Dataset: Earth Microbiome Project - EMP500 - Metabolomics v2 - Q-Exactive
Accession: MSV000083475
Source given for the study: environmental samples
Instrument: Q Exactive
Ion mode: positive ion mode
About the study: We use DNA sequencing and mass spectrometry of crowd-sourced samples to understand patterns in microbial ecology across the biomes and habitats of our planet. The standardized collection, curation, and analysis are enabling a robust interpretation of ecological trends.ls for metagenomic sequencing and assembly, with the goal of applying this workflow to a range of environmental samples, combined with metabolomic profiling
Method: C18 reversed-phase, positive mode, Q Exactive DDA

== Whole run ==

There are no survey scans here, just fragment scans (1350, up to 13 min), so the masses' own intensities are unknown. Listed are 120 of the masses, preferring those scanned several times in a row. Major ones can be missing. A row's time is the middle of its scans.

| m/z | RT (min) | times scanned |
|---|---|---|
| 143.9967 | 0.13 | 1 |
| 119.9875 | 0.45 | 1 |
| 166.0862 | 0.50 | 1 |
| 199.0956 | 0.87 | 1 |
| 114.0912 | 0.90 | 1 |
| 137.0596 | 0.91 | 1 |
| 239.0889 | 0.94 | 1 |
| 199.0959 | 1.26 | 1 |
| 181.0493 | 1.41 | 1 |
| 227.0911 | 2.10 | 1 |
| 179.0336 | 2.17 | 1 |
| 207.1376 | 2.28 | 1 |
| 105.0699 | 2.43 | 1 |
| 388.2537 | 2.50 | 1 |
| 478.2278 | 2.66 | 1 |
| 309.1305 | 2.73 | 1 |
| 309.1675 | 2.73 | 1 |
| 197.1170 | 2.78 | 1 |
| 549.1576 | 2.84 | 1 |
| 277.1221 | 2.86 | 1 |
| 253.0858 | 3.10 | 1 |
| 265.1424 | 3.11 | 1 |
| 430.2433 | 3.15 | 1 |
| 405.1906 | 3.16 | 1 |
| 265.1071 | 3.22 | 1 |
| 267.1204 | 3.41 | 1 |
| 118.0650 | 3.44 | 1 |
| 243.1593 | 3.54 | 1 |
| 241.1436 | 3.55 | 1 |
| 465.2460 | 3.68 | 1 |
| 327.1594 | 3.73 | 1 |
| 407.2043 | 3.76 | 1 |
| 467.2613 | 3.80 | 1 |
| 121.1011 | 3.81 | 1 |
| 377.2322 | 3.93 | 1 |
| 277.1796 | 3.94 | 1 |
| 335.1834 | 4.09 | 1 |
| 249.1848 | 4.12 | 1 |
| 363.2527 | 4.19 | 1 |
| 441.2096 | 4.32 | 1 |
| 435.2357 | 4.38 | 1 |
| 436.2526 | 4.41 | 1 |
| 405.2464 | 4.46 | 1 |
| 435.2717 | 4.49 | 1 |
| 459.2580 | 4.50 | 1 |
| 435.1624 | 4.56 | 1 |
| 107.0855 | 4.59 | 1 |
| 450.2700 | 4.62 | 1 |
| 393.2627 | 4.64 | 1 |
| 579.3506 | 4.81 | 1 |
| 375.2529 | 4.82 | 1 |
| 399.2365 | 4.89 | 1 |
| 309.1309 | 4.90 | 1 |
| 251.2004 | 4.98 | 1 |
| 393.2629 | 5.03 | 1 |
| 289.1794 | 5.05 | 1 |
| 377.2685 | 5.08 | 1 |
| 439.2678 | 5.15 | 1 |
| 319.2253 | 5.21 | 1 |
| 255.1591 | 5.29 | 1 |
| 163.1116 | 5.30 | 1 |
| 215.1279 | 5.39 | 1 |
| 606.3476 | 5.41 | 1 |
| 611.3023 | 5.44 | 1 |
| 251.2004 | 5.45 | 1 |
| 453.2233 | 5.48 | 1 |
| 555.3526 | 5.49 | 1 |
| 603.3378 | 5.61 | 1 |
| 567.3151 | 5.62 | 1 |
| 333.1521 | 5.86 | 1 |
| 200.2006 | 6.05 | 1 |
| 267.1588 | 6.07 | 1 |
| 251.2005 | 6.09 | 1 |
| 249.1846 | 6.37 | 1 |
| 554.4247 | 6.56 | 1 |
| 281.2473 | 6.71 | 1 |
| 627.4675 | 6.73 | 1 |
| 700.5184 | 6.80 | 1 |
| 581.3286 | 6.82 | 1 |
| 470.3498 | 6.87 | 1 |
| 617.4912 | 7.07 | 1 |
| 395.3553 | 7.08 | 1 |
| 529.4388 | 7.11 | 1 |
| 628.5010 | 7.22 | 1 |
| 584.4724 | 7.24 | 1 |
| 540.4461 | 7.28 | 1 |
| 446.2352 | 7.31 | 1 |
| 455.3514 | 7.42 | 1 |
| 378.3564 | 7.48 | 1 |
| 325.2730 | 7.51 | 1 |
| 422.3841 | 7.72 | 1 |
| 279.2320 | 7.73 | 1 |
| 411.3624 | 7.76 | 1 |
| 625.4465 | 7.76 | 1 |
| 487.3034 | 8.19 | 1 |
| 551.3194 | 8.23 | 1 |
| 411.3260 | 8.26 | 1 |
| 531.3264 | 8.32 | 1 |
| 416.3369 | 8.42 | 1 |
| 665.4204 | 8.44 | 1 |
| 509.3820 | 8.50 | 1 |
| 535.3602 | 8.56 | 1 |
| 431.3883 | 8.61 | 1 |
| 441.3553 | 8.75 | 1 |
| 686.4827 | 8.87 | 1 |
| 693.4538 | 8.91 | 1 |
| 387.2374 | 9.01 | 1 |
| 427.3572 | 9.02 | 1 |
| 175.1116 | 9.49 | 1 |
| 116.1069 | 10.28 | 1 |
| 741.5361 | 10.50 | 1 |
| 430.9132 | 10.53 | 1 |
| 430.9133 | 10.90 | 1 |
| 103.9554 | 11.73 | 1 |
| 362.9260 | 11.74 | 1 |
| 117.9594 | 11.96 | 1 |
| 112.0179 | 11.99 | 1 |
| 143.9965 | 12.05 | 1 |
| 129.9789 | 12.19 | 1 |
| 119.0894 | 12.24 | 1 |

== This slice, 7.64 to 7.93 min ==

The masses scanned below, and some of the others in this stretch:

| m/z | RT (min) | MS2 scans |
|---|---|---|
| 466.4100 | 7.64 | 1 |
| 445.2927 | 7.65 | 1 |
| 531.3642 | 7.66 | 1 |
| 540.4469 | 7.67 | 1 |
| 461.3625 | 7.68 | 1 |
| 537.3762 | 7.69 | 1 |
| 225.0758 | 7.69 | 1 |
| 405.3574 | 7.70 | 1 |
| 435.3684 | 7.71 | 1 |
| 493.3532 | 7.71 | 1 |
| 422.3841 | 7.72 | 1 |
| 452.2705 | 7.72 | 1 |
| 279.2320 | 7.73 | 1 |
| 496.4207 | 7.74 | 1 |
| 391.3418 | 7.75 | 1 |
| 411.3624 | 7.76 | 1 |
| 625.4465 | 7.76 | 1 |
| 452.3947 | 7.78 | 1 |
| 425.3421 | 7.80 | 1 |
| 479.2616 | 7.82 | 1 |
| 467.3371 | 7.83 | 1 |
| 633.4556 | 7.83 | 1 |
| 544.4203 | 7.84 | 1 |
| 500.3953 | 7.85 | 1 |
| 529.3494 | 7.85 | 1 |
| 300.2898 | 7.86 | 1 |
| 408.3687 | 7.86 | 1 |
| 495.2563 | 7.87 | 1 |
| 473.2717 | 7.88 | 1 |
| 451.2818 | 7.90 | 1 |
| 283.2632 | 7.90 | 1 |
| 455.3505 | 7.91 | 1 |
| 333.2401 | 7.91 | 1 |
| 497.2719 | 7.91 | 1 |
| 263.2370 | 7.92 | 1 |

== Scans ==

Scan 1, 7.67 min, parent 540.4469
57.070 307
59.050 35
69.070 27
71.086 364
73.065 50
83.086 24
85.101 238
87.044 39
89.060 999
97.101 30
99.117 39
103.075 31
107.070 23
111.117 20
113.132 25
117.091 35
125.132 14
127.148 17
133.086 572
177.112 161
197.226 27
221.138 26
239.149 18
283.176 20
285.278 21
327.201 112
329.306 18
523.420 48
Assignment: C28H62NO8+; most likely C28H58O8 as [M+NH4]+. No structure assigned. Likely class: Organooxygen compounds.
Annotated peaks:
- 523.420 C28H59O8+ (loss of NH3)
- 327.201 C14H31O8+
- 85.101 C6H13+
- 73.065 C4H9O+
- 71.086 C5H11+
- 57.070 C4H9+
Ranked candidates for C28H58O8 [M+NH4]+:
- CCCCCCCCCCCCCCOCCOCCOCCOCCOCCOCCOCCO (0.48)
- not listed (0.52)

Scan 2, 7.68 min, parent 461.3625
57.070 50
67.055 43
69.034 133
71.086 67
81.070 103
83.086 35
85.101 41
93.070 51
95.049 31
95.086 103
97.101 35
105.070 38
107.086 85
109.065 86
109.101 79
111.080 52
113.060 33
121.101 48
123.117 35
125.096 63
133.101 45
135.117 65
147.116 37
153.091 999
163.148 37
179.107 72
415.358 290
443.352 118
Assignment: Composition C29H49O4+; not identified further.
Annotated peaks:
- 443.352 C29H47O3+ (loss of H2O)
- 179.107 C11H15O2+
- 153.091 C9H13O2+
- 135.117 C10H15+
- 133.101 C10H13+
- 125.096 C8H13O+
- 111.080 C7H11O+
- 109.101 C8H13+
- 109.065 C7H9O+
- 107.086 C8H11+
- 95.086 C7H11+
- 93.070 C7H9+
- 85.101 C6H13+
- 81.070 C6H9+
- 71.086 C5H11+
- 69.034 C4H5O+
- 67.055 C5H7+
- 57.070 C4H9+

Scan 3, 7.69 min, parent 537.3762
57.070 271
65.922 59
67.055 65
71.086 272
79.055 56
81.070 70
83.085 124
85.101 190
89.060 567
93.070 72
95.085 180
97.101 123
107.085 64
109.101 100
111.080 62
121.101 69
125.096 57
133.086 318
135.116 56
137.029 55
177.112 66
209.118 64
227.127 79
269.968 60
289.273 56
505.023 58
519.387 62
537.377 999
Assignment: Low-mass fragments fit 133.086 C6H13O3+, 125.096 C8H13O+, 111.080 C7H11O+, 109.101 C8H13+, 107.085 C8H11+, 97.101 C7H13+, 95.085 C7H11+, 93.070 C7H9+, 89.060 C4H9O2+, 85.101 C6H13+, 83.085 C6H11+, 81.070 C6H9+, 71.086 C5H11+, 67.055 C5H7+. Candidate ion formulas, none certain: C29H54NaO7+, score 0.16.

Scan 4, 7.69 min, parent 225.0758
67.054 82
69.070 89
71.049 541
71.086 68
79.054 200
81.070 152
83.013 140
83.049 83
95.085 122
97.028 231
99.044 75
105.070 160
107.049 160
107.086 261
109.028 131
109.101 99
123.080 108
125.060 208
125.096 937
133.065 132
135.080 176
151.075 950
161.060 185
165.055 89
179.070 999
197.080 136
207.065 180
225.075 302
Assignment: C11H13O5+; most likely C11H12O5 as [M+H]+. No structure assigned.
Annotated peaks:
- 225.075 C11H13O5+ precursor
- 207.065 C11H11O4+ (loss of H2O)
- 197.080 C10H13O4+ (loss of CO)
- 179.070 C10H11O3+ (loss of CH2O2)
- 165.055 C9H9O3+ (loss of C2H4O2)
- 161.060 C10H9O2+ (loss of CH2O2 + H2O)
- 151.075 C9H11O2+ (loss of C2H2O3)
- 135.080 C9H11O+ (loss of C2H2O4)
- 133.065 C9H9O+ (loss of C2H4O4)
- 125.096 C8H13O+ (loss of C3O4)
- 125.060 C7H9O2+ (loss of C4H4O3)
- 123.080 C8H11O+ (loss of C3H2O4)
- 109.101 C8H13+ (loss of C3O5)
- 109.028 C6H5O2+ (loss of C5H8O3)
- 107.086 C8H11+ (loss of C3H2O5)
- 107.049 C7H7O+ (loss of C4H6O4)
- 105.070 C8H9+ (loss of C3H4O5)
- 99.044 C5H7O2+ (loss of C6H6O3)
- 97.028 C5H5O2+ (loss of C6H8O3)
- 95.085 C7H11+ (loss of C4H2O5)
- 83.049 C5H7O+ (loss of C6H6O4)
- 83.013 C4H3O2+ (loss of C7H10O3)
- 81.070 C6H9+ (loss of C5H4O5)
- 79.054 C6H7+ (loss of C5H6O5)
- 71.049 C4H7O+ (loss of C7H6O4)
- 69.070 C5H9+ (loss of C6H4O5)
- 67.054 C5H7+ (loss of C6H6O5)

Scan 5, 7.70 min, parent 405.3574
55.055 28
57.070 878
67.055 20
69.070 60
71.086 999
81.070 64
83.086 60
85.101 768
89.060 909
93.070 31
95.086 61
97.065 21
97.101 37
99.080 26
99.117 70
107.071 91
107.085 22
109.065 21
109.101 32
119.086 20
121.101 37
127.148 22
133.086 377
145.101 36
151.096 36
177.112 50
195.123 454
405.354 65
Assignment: C23H49O5+; most likely C23H48O5 as [M+H]+. No structure assigned. Likely class: Organooxygen compounds.
Annotated peaks:
- 405.354 C23H49O5+ precursor
- 195.123 C8H19O5+
- 107.071 C4H11O3+
- 99.117 C7H15+
- 95.086 C7H11+
- 85.101 C6H13+
- 83.086 C6H11+
- 81.070 C6H9+
- 71.086 C5H11+
- 69.070 C5H9+
- 57.070 C4H9+

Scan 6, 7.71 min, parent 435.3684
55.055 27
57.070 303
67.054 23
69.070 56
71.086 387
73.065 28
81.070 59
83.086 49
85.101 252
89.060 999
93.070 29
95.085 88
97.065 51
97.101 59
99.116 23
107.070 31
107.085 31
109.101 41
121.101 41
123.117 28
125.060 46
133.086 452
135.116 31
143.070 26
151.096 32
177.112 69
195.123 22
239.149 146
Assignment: Tentatively CCCCCCCCCCCCCCOCCOCCOCCOCCOCCO or a related isomer (C24H50O6, [M+H]+). Likely class: Organooxygen compounds.
Annotated peaks:
- 239.149 C10H23O6+ (loss of C14H28)
- 125.060 C7H9O2+
- 109.101 C8H13+
- 97.101 C7H13+
- 97.065 C6H9O+
- 95.085 C7H11+
- 85.101 C6H13+
- 83.086 C6H11+
- 81.070 C6H9+
- 71.086 C5H11+
- 69.070 C5H9+
- 57.070 C4H9+

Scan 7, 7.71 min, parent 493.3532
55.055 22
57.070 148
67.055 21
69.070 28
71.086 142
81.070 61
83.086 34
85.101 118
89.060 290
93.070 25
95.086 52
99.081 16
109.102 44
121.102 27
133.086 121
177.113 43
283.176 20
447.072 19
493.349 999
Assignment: Ion formula probably C29H49O6+. This scan alone may not settle the call.
Annotated peaks:
- 493.349 C29H49O6+ precursor
- 109.102 C8H13+
- 99.081 C6H11O+
- 95.086 C7H11+
- 93.070 C7H9+
- 85.101 C6H13+
- 83.086 C6H11+
- 81.070 C6H9+
- 71.086 C5H11+
- 69.070 C5H9+
- 67.055 C5H7+
- 57.070 C4H9+
- 55.055 C4H7+

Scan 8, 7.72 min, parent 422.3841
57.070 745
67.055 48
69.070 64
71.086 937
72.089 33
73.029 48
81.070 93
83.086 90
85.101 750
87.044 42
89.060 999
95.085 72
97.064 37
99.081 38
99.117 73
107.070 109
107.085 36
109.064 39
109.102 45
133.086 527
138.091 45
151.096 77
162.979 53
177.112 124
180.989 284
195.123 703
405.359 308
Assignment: Appears at about the same time as scan 5, and the two masses fit one molecule, C23H48O5, as [M+H]+ there and [M+NH4]+ here. Tentatively 2-[2-[2-(2-pentadecoxyethoxy)ethoxy]ethoxy]ethanol, CCCCCCCCCCCCCCCOCCOCCOCCOCCO or a related isomer (C23H48O5, [M+NH4]+). Likely class: Organooxygen compounds.
Annotated peaks:
- 195.123 C8H19O5+
- 151.096 C6H15O4+
- 109.102 C8H13+
- 107.070 C4H11O3+
- 99.117 C7H15+
- 95.085 C7H11+
- 87.044 C4H7O2+
- 85.101 C6H13+
- 83.086 C6H11+
- 81.070 C6H9+
- 73.029 C3H5O2+
- 71.086 C5H11+
- 69.070 C5H9+
- 67.055 C5H7+
- 57.070 C4H9+
Ranked candidates for C23H48O5 [M+NH4]+:
- 2-[2-[2-(2-pentadecoxyethoxy)ethoxy]ethoxy]ethanol, CCCCCCCCCCCCCCCOCCOCCOCCOCCO (0.40)
- not listed (0.60)

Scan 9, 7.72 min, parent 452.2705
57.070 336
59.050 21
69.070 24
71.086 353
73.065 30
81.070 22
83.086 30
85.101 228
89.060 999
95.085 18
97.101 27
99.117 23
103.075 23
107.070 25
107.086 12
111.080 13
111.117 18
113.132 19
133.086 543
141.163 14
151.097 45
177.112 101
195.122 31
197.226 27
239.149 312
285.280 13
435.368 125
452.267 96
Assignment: Low-mass fragments fit 133.086 C6H13O3+, 89.060 C4H9O2+, 85.101 C6H13+, 71.086 C5H11+, 57.070 C4H9+.

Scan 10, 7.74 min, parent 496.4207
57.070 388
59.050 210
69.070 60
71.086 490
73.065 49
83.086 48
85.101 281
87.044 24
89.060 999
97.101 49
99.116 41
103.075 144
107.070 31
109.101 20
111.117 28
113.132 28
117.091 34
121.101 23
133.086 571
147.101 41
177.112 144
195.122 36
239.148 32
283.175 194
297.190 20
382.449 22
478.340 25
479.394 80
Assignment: Tentatively 3,6,9,12,15,18-Hexaoxadotriacontan-1-ol, CCCCCCCCCCCCCCOCCOCCOCCOCCOCCOCCO or a related isomer (C26H54O7, [M+NH4]+). Likely class: Organooxygen compounds.
Annotated peaks:
- 479.394 C26H55O7+ (loss of NH3)
- 283.175 C12H27O7+
- 147.101 C7H15O3+
- 103.075 C5H11O2+
- 99.116 C7H15+
- 97.101 C7H13+
- 85.101 C6H13+
- 83.086 C6H11+
- 73.065 C4H9O+
- 71.086 C5H11+
- 69.070 C5H9+
- 59.050 C3H7O+
- 57.070 C4H9+

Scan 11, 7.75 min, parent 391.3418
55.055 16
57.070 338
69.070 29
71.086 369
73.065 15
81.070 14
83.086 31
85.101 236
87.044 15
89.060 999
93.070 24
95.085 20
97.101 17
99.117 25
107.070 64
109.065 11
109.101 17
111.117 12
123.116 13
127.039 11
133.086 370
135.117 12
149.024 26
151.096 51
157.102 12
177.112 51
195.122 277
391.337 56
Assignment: Tentatively 2-[2-[2-(2-tetradecoxyethoxy)ethoxy]ethoxy]ethanol, CCCCCCCCCCCCCCOCCOCCOCCOCCO or a related isomer (C22H46O5, [M+H]+). Likely class: Organooxygen compounds.
Annotated peaks:
- 391.337 C22H47O5+ precursor
- 195.122 C8H19O5+ (loss of C14H28)
- 151.096 C6H15O4+
- 107.070 C4H11O3+
- 85.101 C6H13+
- 71.086 C5H11+
- 57.070 C4H9+

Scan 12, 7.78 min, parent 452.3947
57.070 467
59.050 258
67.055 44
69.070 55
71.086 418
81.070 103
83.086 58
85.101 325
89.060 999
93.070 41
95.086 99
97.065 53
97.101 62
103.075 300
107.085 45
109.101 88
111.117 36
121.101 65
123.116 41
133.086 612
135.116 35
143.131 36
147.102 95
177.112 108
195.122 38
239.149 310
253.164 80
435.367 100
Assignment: Comes out with scan 6, and the two masses fit one molecule, C24H50O6, as [M+H]+ there and [M+NH4]+ here. Tentatively CCCCCCCCCCCCCCOCCOCCOCCOCCOCCO or a related isomer (C24H50O6, [M+NH4]+). Likely class: Organooxygen compounds.
Annotated peaks:
- 435.367 C24H51O6+ (loss of NH3)
- 253.164 C11H25O6+ (loss of C13H29N)
- 239.149 C10H23O6+
- 147.102 C7H15O3+
- 123.116 C9H15+
- 109.101 C8H13+
- 107.085 C8H11+
- 103.075 C5H11O2+
- 97.101 C7H13+
- 97.065 C6H9O+
- 95.086 C7H11+
- 93.070 C7H9+
- 85.101 C6H13+
- 83.086 C6H11+
- 81.070 C6H9+
- 71.086 C5H11+
- 69.070 C5H9+
- 67.055 C5H7+
- 59.050 C3H7O+
- 57.070 C4H9+

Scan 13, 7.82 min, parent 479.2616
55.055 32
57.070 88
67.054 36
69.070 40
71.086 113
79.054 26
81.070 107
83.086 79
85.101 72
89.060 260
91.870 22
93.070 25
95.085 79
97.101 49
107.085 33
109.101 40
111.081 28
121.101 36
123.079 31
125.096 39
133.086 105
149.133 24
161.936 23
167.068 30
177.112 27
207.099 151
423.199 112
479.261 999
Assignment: [M+Na]+ of C24H40O8; best candidate, uncertain: CC(C)(C)OC(=O)CCOCCOCCOCCOCCOCCOCc1ccccc1. This scan alone may not settle the call.
Annotated peaks:
- 479.261 C24H40NaO8+ precursor
- 423.199 C20H32NaO8+ (loss of C4H8)
- 207.099 C10H16NaO3+
- 177.112 C8H17O4+
- 167.068 C7H12NaO3+
- 149.133 C11H17+
- 133.086 C6H13O3+
- 125.096 C8H13O+
- 123.079 C6H12NaO+
- 111.081 C7H11O+
- 109.101 C8H13+
- 107.085 C8H11+
- 97.101 C7H13+
- 95.085 C7H11+
- 93.070 C7H9+
- 89.060 C4H9O2+
- 85.101 C6H13+
- 83.086 C6H11+
- 81.070 C6H9+
- 79.054 C6H7+
- 71.086 C5H11+
- 69.070 C5H9+
- 67.054 C5H7+
- 57.070 C4H9+
- 55.055 C4H7+
Ranked candidates for C24H40O8 [M+Na]+:
- CC(C)(C)OC(=O)CCOCCOCCOCCOCCOCCOCc1ccccc1 (0.53)
- not listed (0.47)

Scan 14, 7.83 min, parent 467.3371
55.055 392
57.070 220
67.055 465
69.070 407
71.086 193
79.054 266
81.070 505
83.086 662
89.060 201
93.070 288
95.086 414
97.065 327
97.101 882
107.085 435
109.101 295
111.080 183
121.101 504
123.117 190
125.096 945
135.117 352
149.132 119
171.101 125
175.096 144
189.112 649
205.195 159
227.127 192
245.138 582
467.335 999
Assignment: Ion formula probably C27H47O6+.
Annotated peaks:
- 467.335 C27H47O6+ precursor
- 245.138 C12H21O5+
- 227.127 C12H19O4+
- 205.195 C15H25+
- 189.112 C9H17O4+
- 175.096 C8H15O4+
- 171.101 C9H15O3+
- 149.132 C11H17+
- 135.117 C10H15+
- 125.096 C8H13O+
- 123.117 C9H15+
- 111.080 C7H11O+
- 109.101 C8H13+
- 107.085 C8H11+
- 97.101 C7H13+
- 97.065 C6H9O+
- 95.086 C7H11+
- 93.070 C7H9+
- 83.086 C6H11+
- 81.070 C6H9+
- 79.054 C6H7+
- 71.086 C5H11+
- 69.070 C5H9+
- 67.055 C5H7+
- 57.070 C4H9+
- 55.055 C4H7+

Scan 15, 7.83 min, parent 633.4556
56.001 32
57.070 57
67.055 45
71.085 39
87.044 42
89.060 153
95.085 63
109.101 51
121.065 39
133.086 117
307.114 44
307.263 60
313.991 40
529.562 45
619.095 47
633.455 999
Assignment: C32H66NaO10+; most likely C32H66O10 as [M+Na]+. No structure assigned. Likely class: Organooxygen compounds. Another ion of the same compound would help confirm this.
Annotated peaks:
- 633.455 C32H66NaO10+ precursor
- 307.263 C20H35O2+
- 133.086 C6H13O3+
- 121.065 C8H9O+
- 109.101 C8H13+
- 95.085 C7H11+
- 89.060 C4H9O2+
- 87.044 C4H7O2+
- 71.085 C5H11+
- 67.055 C5H7+
- 57.070 C4H9+

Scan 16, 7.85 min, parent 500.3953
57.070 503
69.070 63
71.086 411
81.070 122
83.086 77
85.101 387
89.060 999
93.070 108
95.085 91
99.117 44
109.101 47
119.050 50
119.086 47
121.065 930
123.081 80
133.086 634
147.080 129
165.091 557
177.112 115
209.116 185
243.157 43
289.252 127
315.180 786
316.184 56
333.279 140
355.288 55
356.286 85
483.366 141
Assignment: Tentatively CCCCCCCCCCCCc1ccc(OCCOCCOCCOCCOCCO)cc1 or a related isomer (C28H50O6, [M+NH4]+). Likely class: Benzene and substituted derivatives.
Annotated peaks:
- 483.366 C28H51O6+ (loss of NH3)
- 315.180 C16H27O6+ (loss of C12H27N)
- 165.091 C10H13O2+
- 147.080 C10H11O+
- 123.081 C8H11O+
- 121.065 C8H9O+
- 119.086 C9H11+
- 119.050 C8H7O+
- 109.101 C8H13+
- 99.117 C7H15+
- 95.085 C7H11+
- 93.070 C7H9+
- 85.101 C6H13+
- 83.086 C6H11+
- 81.070 C6H9+
- 71.086 C5H11+
- 69.070 C5H9+
- 57.070 C4H9+
Ranked candidates for C28H50O6 [M+NH4]+:
- CCCCCCCCCCCCc1ccc(OCCOCCOCCOCCOCCO)cc1 (0.17)
- CCCCCCCCCC(C)(C)c1ccc(OCCOCCOCCOCCOCCO)cc1 (in silico) (0.05)
- not listed (0.78)

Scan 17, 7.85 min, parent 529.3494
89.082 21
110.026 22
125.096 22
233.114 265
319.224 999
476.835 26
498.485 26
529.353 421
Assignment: Ion formula probably C30H50NaO6+.
Annotated peaks:
- 529.353 C30H50NaO6+ precursor
- 319.224 C18H32NaO3+
- 233.114 C12H18NaO3+

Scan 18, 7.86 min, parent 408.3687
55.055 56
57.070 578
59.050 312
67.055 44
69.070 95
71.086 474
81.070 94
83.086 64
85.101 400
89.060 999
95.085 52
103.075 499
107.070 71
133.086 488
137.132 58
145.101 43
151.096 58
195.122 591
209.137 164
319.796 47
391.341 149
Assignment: Tentatively 1-[2-[2-[2-(2-methoxyethoxy)ethoxy]ethoxy]ethoxy]tridecane, CCCCCCCCCCCCCOCCOCCOCCOCCOC or a related isomer (C22H46O5, [M+NH4]+). Likely class: Organooxygen compounds.
Annotated peaks:
- 391.341 C22H47O5+ (loss of NH3)
- 209.137 C9H21O5+ (loss of C13H29N)
- 195.122 C8H19O5+
- 151.096 C6H15O4+
- 145.101 C11H13+
- 137.132 C10H17+
- 107.070 C4H11O3+
- 103.075 C5H11O2+
- 95.085 C7H11+
- 85.101 C6H13+
- 83.086 C6H11+
- 81.070 C6H9+
- 71.086 C5H11+
- 69.070 C5H9+
- 67.055 C5H7+
- 59.050 C3H7O+
- 57.070 C4H9+
- 55.055 C4H7+

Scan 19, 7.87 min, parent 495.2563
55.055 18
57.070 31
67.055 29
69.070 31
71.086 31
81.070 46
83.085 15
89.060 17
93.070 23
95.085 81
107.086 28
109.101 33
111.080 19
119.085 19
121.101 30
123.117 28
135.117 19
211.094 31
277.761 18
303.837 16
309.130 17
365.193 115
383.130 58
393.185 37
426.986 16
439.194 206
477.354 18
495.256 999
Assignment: C24H40NaO9+; most likely C24H40O9 as [M+Na]+. No structure assigned. Another ion of the same compound would help confirm this.
Annotated peaks:
- 495.256 C24H40NaO9+ precursor
- 439.194 C20H32NaO9+ (loss of C4H8)
- 383.130 C16H24NaO9+ (loss of C8H16)
- 365.193 C18H30NaO6+ (loss of C6H10O3)
- 309.130 C14H22NaO6+ (loss of C10H18O3)
- 211.094 C9H16NaO4+
- 135.117 C10H15+
- 123.117 C9H15+
- 119.085 C9H11+
- 111.080 C7H11O+
- 109.101 C8H13+
- 107.086 C8H11+
- 95.085 C7H11+
- 93.070 C7H9+
- 89.060 C4H9O2+
- 83.085 C6H11+
- 81.070 C6H9+
- 71.086 C5H11+
- 69.070 C5H9+
- 67.055 C5H7+
- 57.070 C4H9+
- 55.055 C4H7+

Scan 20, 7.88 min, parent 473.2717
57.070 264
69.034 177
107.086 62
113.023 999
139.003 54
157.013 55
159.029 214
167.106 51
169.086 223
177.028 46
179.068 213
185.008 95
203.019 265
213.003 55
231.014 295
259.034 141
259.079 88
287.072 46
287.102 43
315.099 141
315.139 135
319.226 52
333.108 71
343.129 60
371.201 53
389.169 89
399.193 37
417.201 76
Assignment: Low-mass fragments fit 169.086 C9H13O3+, 159.029 C6H7O5+, 157.013 C6H5O5+, 113.023 C5H5O3+, 107.086 C8H11+, 69.034 C4H5O+, 57.070 C4H9+. Candidate ion formulas, none certain: C22H42NaO9+, score 0.21.

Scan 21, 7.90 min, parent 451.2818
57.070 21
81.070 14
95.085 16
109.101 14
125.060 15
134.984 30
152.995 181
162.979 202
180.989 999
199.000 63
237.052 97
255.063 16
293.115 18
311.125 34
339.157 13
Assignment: Ion formula probably C22H44O7P+.
Annotated peaks:
- 237.052 C8H14O6P+
- 199.000 C4H8O7P+
- 180.989 C4H6O6P+
- 162.979 C4H4O5P+
- 152.995 C3H6O5P+

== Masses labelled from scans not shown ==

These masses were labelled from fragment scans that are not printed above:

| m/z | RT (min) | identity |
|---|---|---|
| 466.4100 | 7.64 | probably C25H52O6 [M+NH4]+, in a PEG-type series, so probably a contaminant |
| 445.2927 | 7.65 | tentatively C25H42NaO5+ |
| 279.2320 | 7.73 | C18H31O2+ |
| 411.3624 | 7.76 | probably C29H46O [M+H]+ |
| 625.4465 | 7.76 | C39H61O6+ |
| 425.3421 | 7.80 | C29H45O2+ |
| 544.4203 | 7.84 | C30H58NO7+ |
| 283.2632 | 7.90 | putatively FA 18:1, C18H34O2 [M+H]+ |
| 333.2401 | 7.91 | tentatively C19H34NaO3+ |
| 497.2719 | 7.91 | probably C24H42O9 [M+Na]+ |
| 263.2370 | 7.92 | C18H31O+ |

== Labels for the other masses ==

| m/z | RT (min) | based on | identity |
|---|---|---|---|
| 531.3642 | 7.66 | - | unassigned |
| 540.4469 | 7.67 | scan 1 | probably C28H58O8 [M+NH4]+, in a PEG-type series, so probably a contaminant |
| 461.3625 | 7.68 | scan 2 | C29H49O4+ |
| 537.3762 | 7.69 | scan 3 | unassigned |
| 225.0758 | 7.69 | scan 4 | probably C11H12O5 [M+H]+ |
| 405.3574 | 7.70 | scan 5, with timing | probably [M+H]+ of the molecule that gives 422.3841 (C23H48O5), usually a lab contaminant |
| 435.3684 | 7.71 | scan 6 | tentatively CCCCCCCCCCCCCCOCCOCCOCCOCCOCCO or an isomer, C24H50O6 [M+H]+, usually a lab contaminant |
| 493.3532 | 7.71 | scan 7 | tentatively C29H49O6+ |
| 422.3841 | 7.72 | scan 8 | tentatively 2-[2-[2-(2-pentadecoxyethoxy)ethoxy]ethoxy]ethanol or an isomer, C23H48O5 [M+NH4]+, usually a lab contaminant |
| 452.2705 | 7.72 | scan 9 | unassigned |
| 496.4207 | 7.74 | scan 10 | tentatively 3,6,9,12,15,18-Hexaoxadotriacontan-1-ol or an isomer, C26H54O7 [M+NH4]+, usually a lab contaminant |
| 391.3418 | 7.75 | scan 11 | tentatively 2-[2-[2-(2-tetradecoxyethoxy)ethoxy]ethoxy]ethanol or an isomer, C22H46O5 [M+H]+, usually a lab contaminant |
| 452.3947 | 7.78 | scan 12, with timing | probably [M+NH4]+ of the molecule that gives 435.3684 (tentatively CCCCCCCCCCCCCCOCCOCCOCCOCCOCCO or an isomer), usually a lab contaminant |
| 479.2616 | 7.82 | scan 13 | tentatively CC(C)(C)OC(=O)CCOCCOCCOCCOCCOCCOCc1ccccc1, C24H40O8 [M+Na]+, usually a lab contaminant |
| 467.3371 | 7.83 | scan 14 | tentatively C27H47O6+ |
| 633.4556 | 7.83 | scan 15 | probably C32H66O10 [M+Na]+ |
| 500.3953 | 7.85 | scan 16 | tentatively CCCCCCCCCCCCc1ccc(OCCOCCOCCOCCOCCO)cc1 or an isomer, C28H50O6 [M+NH4]+, usually a lab contaminant |
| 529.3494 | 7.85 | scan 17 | tentatively C30H50NaO6+ |
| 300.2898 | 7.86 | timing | probably [M+NH4]+ of the molecule that gives 283.2632 (putatively FA 18:1) |
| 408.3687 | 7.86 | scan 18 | tentatively 1-[2-[2-[2-(2-methoxyethoxy)ethoxy]ethoxy]ethoxy]tridecane or an isomer, C22H46O5 [M+NH4]+, usually a lab contaminant |
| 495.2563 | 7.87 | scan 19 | probably C24H40O9 [M+Na]+ |
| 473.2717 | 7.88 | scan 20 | unassigned |
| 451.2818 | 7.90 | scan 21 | tentatively C22H44O7P+ |
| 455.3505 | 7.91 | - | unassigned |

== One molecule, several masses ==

- At 7.71 min, 2 masses probably come from one molecule, tentatively CCCCCCCCCCCCCCOCCOCCOCCOCCOCCO or an isomer (C24H50O6), usually a lab contaminant: 435.3684 [M+H]+ and 452.3947 [M+NH4]+.
- At 7.72 min, 2 masses probably come from one molecule, tentatively 2-[2-[2-(2-pentadecoxyethoxy)ethoxy]ethoxy]ethanol or an isomer (C23H48O5), usually a lab contaminant: 422.3841 [M+NH4]+ and 405.3574 [M+H]+.
- At 7.90 min, 2 masses probably come from one molecule, putatively FA 18:1 (C18H34O2): 283.2632 [M+H]+ and 300.2898 [M+NH4]+.